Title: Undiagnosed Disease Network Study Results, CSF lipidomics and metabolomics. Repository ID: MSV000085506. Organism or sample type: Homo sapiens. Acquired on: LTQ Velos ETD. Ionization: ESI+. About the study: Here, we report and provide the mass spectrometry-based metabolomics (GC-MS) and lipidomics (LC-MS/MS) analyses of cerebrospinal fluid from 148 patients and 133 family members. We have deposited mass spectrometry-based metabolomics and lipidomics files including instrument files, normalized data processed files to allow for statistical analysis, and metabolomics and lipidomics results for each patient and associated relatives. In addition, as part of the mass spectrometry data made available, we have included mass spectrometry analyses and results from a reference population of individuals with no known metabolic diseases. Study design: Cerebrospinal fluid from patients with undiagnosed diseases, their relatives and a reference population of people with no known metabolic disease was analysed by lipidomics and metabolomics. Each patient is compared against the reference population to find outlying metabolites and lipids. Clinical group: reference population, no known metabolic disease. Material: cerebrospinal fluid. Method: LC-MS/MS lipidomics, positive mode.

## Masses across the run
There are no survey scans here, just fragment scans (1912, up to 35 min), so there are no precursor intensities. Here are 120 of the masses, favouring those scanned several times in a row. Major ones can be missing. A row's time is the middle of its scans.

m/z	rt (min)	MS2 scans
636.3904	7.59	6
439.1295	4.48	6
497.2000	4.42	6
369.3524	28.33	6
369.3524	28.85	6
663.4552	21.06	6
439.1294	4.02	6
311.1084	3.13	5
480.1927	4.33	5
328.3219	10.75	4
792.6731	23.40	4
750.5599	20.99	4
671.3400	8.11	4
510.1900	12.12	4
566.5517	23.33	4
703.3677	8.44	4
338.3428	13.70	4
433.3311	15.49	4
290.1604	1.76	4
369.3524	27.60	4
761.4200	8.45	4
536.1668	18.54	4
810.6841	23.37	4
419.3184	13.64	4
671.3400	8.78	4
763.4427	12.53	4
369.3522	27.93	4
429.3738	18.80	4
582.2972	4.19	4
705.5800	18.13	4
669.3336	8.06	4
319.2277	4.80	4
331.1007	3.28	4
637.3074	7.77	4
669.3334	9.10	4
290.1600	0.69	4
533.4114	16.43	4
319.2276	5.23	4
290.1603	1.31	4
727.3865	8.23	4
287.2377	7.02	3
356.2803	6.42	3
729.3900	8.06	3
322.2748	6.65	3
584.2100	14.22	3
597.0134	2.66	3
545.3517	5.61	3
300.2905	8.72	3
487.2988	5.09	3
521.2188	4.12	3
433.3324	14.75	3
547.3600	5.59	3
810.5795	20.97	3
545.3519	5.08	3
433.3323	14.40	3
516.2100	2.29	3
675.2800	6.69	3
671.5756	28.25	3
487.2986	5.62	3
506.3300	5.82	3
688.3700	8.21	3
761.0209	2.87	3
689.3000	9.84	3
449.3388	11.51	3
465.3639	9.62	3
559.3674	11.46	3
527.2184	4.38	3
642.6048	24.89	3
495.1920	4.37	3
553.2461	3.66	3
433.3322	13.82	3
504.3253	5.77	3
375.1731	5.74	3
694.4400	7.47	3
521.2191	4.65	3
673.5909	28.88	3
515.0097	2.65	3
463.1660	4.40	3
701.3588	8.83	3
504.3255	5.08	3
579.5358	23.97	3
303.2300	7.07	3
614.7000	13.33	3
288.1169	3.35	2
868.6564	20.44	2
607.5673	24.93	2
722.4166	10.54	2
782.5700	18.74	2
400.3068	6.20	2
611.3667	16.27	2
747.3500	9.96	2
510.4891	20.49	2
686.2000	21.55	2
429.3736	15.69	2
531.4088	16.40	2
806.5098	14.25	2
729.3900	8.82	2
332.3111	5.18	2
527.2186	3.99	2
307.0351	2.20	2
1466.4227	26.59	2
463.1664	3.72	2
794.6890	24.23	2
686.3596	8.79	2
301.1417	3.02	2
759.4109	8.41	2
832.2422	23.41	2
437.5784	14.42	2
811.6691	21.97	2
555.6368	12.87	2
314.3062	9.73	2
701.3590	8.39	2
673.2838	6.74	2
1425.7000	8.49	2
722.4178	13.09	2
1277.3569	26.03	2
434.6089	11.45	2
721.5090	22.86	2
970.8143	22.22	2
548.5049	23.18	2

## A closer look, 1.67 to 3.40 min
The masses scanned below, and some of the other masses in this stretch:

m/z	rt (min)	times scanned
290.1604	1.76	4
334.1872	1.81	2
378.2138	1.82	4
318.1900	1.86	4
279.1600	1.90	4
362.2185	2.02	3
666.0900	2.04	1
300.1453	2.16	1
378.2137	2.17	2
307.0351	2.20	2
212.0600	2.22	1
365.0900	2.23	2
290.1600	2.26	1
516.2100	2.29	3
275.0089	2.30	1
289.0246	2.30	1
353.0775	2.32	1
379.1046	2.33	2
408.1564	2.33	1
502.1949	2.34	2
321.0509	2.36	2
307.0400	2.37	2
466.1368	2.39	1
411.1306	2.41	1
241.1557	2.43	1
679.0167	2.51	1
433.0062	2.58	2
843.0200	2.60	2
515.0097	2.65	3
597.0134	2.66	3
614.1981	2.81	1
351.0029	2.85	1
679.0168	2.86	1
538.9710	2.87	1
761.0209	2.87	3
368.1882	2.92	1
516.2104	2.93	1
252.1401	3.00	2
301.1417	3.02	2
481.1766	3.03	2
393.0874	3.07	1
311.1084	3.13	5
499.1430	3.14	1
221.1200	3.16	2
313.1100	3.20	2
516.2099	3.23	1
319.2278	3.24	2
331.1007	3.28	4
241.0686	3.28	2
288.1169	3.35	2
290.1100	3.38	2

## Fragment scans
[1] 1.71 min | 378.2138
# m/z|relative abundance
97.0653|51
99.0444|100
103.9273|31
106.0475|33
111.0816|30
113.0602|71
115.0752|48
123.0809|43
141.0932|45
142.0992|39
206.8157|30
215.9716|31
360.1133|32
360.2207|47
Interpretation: Best ion formula, uncertain: C18H28N5O4+. This scan alone may not settle the call.
Peak formulas, by exact mass: m/z 123.0809 C8H11O+ | m/z 115.0752 C6H11O2+ | m/z 113.0602 C6H9O2+ | m/z 99.0444 C5H7O2+ | m/z 97.0653 C6H9O+

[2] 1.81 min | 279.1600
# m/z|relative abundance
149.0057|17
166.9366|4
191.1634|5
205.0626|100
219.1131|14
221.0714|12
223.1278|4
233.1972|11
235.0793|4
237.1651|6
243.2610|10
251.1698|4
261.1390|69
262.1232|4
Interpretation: Composition C16H23O4+; not identified further. This scan alone may not settle the call. Much of the strong signal is not assigned to this ion.

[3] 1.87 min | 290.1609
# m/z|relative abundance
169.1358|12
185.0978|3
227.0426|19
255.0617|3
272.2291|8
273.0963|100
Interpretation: Composition C13H24NO6+; not identified further. This scan alone may not settle the call. Much of the strong signal is not assigned to this ion.

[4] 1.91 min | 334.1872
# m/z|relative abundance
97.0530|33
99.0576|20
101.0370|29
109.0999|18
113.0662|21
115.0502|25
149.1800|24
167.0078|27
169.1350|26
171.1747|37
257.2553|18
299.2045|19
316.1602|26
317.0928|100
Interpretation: Best ion formula, uncertain: C15H28NO7+. This scan alone may not settle the call. Much of the strong signal is not assigned to this ion.

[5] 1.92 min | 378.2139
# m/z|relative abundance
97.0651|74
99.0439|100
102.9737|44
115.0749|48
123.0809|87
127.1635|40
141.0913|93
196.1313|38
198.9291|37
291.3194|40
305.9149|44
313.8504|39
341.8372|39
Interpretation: Best ion formula, uncertain: C17H32NO8+. This scan alone may not settle the call.
Peak formulas, by exact mass: m/z 141.0913 C8H13O2+ | m/z 123.0809 C8H11O+ | m/z 115.0749 C6H11O2+ | m/z 99.0439 C5H7O2+ | m/z 97.0651 C6H9O+

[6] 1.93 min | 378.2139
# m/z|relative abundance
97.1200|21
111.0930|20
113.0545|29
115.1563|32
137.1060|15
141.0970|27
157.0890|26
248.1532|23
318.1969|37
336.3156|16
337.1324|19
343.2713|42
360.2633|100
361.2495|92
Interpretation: Best ion formula, uncertain: C17H32NO8+. This scan alone may not settle the call. Much of the strong signal is not assigned to this ion.

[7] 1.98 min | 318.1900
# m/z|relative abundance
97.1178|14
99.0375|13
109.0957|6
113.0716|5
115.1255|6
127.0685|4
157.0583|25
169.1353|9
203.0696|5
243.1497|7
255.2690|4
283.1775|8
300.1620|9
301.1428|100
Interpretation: Composition C15H28NO6+; not identified further. This scan alone may not settle the call. Much of the strong signal is not assigned to this ion.

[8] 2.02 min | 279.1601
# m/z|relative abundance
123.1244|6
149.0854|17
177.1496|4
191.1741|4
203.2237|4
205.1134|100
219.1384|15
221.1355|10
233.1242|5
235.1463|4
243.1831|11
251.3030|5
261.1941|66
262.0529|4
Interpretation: Composition C16H23O4+; not identified further. This scan alone may not settle the call. Much of the strong signal is not assigned to this ion.

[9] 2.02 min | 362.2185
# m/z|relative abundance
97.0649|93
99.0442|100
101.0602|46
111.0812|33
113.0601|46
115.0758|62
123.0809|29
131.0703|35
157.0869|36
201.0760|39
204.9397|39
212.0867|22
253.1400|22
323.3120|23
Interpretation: Small ions: 157.0869 C8H13O3+, 123.0809 C8H11O+, 115.0758 C6H11O2+, 113.0601 C6H9O2+, 111.0812 C7H11O+, 101.0602 C5H9O2+, 99.0442 C5H7O2+, 97.0649 C6H9O+. Ranked ion formulas (unconfirmed): C17H32NO7+, score 0.43. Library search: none.

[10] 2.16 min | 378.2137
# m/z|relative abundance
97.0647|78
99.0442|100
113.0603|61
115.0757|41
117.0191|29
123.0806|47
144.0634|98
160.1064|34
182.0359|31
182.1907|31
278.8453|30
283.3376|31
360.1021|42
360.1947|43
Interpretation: Best ion formula, uncertain: C17H32NO8+. This scan alone may not settle the call.
Peak formulas, by exact mass: m/z 182.1907 C12H24N+ | m/z 123.0806 C8H11O+ | m/z 117.0191 C4H5O4+ | m/z 115.0757 C6H11O2+ | m/z 113.0603 C6H9O2+ | m/z 99.0442 C5H7O2+ | m/z 97.0647 C6H9O+

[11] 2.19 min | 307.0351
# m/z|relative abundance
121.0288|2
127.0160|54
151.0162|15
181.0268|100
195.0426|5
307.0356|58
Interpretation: Best ion formula, uncertain: C7H17O9P2+. Another ion of the same compound would help confirm this.
Peak formulas, by exact mass: m/z 307.0356 C7H17O9P2+ (precursor) | m/z 195.0426 C6H12O5P+ | m/z 181.0268 C5H10O5P+ | m/z 151.0162 C4H8O4P+ | m/z 127.0160 C2H8O4P+

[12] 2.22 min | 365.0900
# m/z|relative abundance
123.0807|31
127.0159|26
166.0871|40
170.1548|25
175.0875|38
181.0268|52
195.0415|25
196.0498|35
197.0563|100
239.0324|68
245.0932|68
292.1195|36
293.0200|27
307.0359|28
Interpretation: Small ions: 166.0871 C9H12NO2+, 123.0807 C8H11O+. No formula scored well. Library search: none.

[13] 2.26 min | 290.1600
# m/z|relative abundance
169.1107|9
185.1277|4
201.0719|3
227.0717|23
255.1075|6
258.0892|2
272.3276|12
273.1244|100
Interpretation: Composition C13H24NO6+; not identified further. This scan alone may not settle the call. Much of the strong signal is not assigned to this ion.

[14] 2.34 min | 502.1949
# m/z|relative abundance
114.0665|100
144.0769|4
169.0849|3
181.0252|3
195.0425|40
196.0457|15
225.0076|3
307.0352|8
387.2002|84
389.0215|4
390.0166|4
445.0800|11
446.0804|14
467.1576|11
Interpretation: Best ion formula, uncertain: C26H29N3NaO6+. Another ion of the same compound would help confirm this.
Peak formulas, by exact mass: m/z 195.0425 C11H8NaO2+ | m/z 144.0769 C5H10N3O2+ | m/z 114.0665 C4H8N3O+

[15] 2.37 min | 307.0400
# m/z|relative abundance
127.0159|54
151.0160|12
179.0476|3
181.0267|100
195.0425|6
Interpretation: Ranked ion formulas (unconfirmed): C16H12NaO3S+, score 0.10. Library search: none.

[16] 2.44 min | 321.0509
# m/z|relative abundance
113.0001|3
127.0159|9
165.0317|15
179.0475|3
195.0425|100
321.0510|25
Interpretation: Ranked ion formulas (unconfirmed): C8H19O9P2+, score 0.76; C14H15ClNaO5+, score 0.14. The first would be C8H18O9P2 as [M+H]+. Assuming C8H19O9P2+: assigned product ions: 195.0425 C6H12O5P+, 165.0317 C5H10O4P+, 127.0159 C2H8O4P+. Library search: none.

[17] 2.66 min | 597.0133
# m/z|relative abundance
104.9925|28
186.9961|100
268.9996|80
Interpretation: Reads as salt cluster ion (C14H21O14Na8+).

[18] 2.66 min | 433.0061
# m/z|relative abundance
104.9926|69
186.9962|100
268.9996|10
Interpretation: Reads as salt cluster ion (C10H15O10Na6+).

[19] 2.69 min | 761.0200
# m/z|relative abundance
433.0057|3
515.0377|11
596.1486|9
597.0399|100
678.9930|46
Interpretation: Reads as salt cluster ion (C18H27O18Na10+). This scan alone may not settle the call.

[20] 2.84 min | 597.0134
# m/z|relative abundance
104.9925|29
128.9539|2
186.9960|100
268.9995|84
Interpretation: Reads as salt cluster ion (C14H21O14Na8+).

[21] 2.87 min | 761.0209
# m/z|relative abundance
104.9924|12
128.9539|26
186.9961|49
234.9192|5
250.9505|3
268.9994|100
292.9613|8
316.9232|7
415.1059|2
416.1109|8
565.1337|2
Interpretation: Reads as salt cluster ion (C18H27O18Na10+).

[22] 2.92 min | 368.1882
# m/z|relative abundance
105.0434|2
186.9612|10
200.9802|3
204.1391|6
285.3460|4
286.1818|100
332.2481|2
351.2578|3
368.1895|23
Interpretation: Ranked ion formulas (unconfirmed): C22H26NO4+, score 0.15. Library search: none.

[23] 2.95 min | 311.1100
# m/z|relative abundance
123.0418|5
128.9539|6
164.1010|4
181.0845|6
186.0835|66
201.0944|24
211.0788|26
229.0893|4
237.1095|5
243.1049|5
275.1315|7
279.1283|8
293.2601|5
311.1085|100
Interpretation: No formula scored well. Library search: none.

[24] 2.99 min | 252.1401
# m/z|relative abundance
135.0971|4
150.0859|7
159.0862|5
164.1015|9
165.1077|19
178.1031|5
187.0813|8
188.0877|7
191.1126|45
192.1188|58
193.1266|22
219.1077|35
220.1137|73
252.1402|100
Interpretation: Neutral losses: CH4O to 220.1137, C2H4O2 to 192.1188. No formula scored well. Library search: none.

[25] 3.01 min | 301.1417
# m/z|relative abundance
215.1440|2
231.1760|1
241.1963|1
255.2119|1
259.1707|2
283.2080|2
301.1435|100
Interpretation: Composition C16H22NaO4+; not identified further. Another ion of the same compound would help confirm this.

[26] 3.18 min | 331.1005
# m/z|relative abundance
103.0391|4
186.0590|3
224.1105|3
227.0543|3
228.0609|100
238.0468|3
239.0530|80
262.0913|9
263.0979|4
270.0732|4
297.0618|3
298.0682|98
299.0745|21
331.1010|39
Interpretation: [M+H]+ of C18H18O4S; best candidate, uncertain: 4,4'-Sulfonylbis[2-(prop-2-en-1-yl)phenol], C=CCc1cc(S(=O)(=O)c2ccc(O)c(CC=C)c2)ccc1O. Likely class: Benzene and substituted derivatives. This scan alone may not settle the call.
Structure candidates for C18H18O4S [M+H]+, most likely first: 4,4'-Sulfonylbis[2-(prop-2-en-1-yl)phenol], C=CCc1cc(S(=O)(=O)c2ccc(O)c(CC=C)c2)ccc1O 69% | 1-prop-2-enoxy-4-(4-prop-2-enoxyphenyl)sulfonylbenzene, C=CCOc1ccc(S(=O)(=O)c2ccc(OCC=C)cc2)cc1 6% | none of these 25%
Peak formulas, by exact mass: m/z 331.1010 C18H19O4S+ (precursor) | m/z 239.0530 C15H11OS+ (loss of C3H8O3) | m/z 228.0609 C14H12OS+•

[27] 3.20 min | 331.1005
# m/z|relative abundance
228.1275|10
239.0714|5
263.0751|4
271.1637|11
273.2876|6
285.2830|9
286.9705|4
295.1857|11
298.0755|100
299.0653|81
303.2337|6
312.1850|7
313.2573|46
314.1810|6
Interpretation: Best ion formula, uncertain: C18H19O4S+. This scan alone may not settle the call.

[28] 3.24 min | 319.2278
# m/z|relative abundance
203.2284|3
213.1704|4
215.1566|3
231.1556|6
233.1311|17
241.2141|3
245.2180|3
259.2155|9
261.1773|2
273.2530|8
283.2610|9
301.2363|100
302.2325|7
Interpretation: Composition C20H31O3+; not identified further. This scan alone may not settle the call. Much of the strong signal is not assigned to this ion.

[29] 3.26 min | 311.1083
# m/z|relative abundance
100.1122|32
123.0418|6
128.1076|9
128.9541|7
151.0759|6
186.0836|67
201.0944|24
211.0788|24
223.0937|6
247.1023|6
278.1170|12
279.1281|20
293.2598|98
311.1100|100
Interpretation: Small ions: 128.1076 C7H14NO+, 100.1122 C6H14N+. No formula scored well. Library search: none.

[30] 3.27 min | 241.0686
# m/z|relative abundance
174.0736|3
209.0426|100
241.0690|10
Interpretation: Best ion formula, uncertain: C9H14NaO6+.
Peak formulas, by exact mass: m/z 241.0690 C9H14NaO6+ (precursor) | m/z 209.0426 C8H10NaO5+ (loss of CH4O)

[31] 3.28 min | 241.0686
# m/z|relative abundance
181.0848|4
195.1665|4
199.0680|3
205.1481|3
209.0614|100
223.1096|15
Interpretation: Best ion formula, uncertain: C9H14NaO6+. This scan alone may not settle the call.

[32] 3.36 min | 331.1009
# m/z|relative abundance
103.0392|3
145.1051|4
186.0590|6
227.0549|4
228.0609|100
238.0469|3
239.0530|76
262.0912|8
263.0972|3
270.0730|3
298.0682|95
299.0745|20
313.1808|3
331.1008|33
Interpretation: [M+H]+ of C18H18O4S; best candidate, uncertain: 4,4'-Sulfonylbis[2-(prop-2-en-1-yl)phenol], C=CCc1cc(S(=O)(=O)c2ccc(O)c(CC=C)c2)ccc1O. Likely class: Benzene and substituted derivatives. This scan alone may not settle the call.
Structure candidates for C18H18O4S [M+H]+, most likely first: 4,4'-Sulfonylbis[2-(prop-2-en-1-yl)phenol], C=CCc1cc(S(=O)(=O)c2ccc(O)c(CC=C)c2)ccc1O 68% | 1-prop-2-enoxy-4-(4-prop-2-enoxyphenyl)sulfonylbenzene, C=CCOc1ccc(S(=O)(=O)c2ccc(OCC=C)cc2)cc1 6% | none of these 26%
Peak formulas, by exact mass: m/z 331.1008 C18H19O4S+ (precursor) | m/z 239.0530 C15H11OS+ (loss of C3H8O3) | m/z 228.0609 C14H12OS+•

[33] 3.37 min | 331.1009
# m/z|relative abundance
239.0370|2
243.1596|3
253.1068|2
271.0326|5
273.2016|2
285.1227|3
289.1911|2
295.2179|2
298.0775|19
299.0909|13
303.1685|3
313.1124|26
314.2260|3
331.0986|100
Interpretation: Best ion formula, uncertain: C18H19O4S+. This scan alone may not settle the call.

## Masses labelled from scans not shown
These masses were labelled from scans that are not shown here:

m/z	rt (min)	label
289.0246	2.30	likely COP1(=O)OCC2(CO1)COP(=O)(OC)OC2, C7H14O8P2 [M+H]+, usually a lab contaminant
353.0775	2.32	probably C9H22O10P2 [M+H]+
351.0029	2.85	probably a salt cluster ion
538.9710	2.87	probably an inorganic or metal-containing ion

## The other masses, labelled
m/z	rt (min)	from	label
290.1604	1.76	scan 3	probably C13H24NO6+ (the spectrum may be mixed)
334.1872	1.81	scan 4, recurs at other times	tentatively C15H28NO7+ (the spectrum may be mixed) (perhaps background, or a peak's tail)
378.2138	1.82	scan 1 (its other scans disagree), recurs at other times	tentatively C18H28N5O4+ (perhaps background, or a peak's tail)
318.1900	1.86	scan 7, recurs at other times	probably C15H28NO6+ (the spectrum may be mixed) (perhaps background, or a peak's tail)
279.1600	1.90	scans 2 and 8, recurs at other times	probably C16H23O4+ (the spectrum may be mixed) (perhaps background, or a peak's tail)
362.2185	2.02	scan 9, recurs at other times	unknown (perhaps background, or a peak's tail)
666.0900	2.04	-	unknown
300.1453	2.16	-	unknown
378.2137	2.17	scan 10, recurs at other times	tentatively C17H32NO8+ (perhaps background, or a peak's tail)
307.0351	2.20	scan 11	tentatively C7H17O9P2+
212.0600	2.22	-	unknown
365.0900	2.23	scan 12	unknown
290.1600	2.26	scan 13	probably C13H24NO6+ (the spectrum may be mixed)
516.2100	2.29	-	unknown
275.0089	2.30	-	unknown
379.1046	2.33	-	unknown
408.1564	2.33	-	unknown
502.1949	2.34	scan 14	tentatively C26H29N3NaO6+
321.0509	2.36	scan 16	unknown
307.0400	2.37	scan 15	unknown
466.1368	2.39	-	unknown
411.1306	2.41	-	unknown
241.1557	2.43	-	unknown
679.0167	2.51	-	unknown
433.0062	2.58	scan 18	probably a salt cluster ion
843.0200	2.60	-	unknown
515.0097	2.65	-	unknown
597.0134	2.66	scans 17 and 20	probably a salt cluster ion
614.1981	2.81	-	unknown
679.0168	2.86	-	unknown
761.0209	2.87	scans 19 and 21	probably a salt cluster ion
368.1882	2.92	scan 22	unknown
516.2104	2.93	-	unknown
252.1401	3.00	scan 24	unknown
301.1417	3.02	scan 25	probably C16H22NaO4+
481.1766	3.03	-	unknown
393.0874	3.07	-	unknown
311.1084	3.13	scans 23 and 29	unknown
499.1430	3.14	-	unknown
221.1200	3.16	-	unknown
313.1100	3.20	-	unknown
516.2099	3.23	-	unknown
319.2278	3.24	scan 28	probably C20H31O3+ (the spectrum may be mixed)
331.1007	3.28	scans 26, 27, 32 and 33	tentatively 4,4'-Sulfonylbis[2-(prop-2-en-1-yl)phenol], C18H18O4S [M+H]+, usually a lab contaminant
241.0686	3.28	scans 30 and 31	tentatively C9H14NaO6+
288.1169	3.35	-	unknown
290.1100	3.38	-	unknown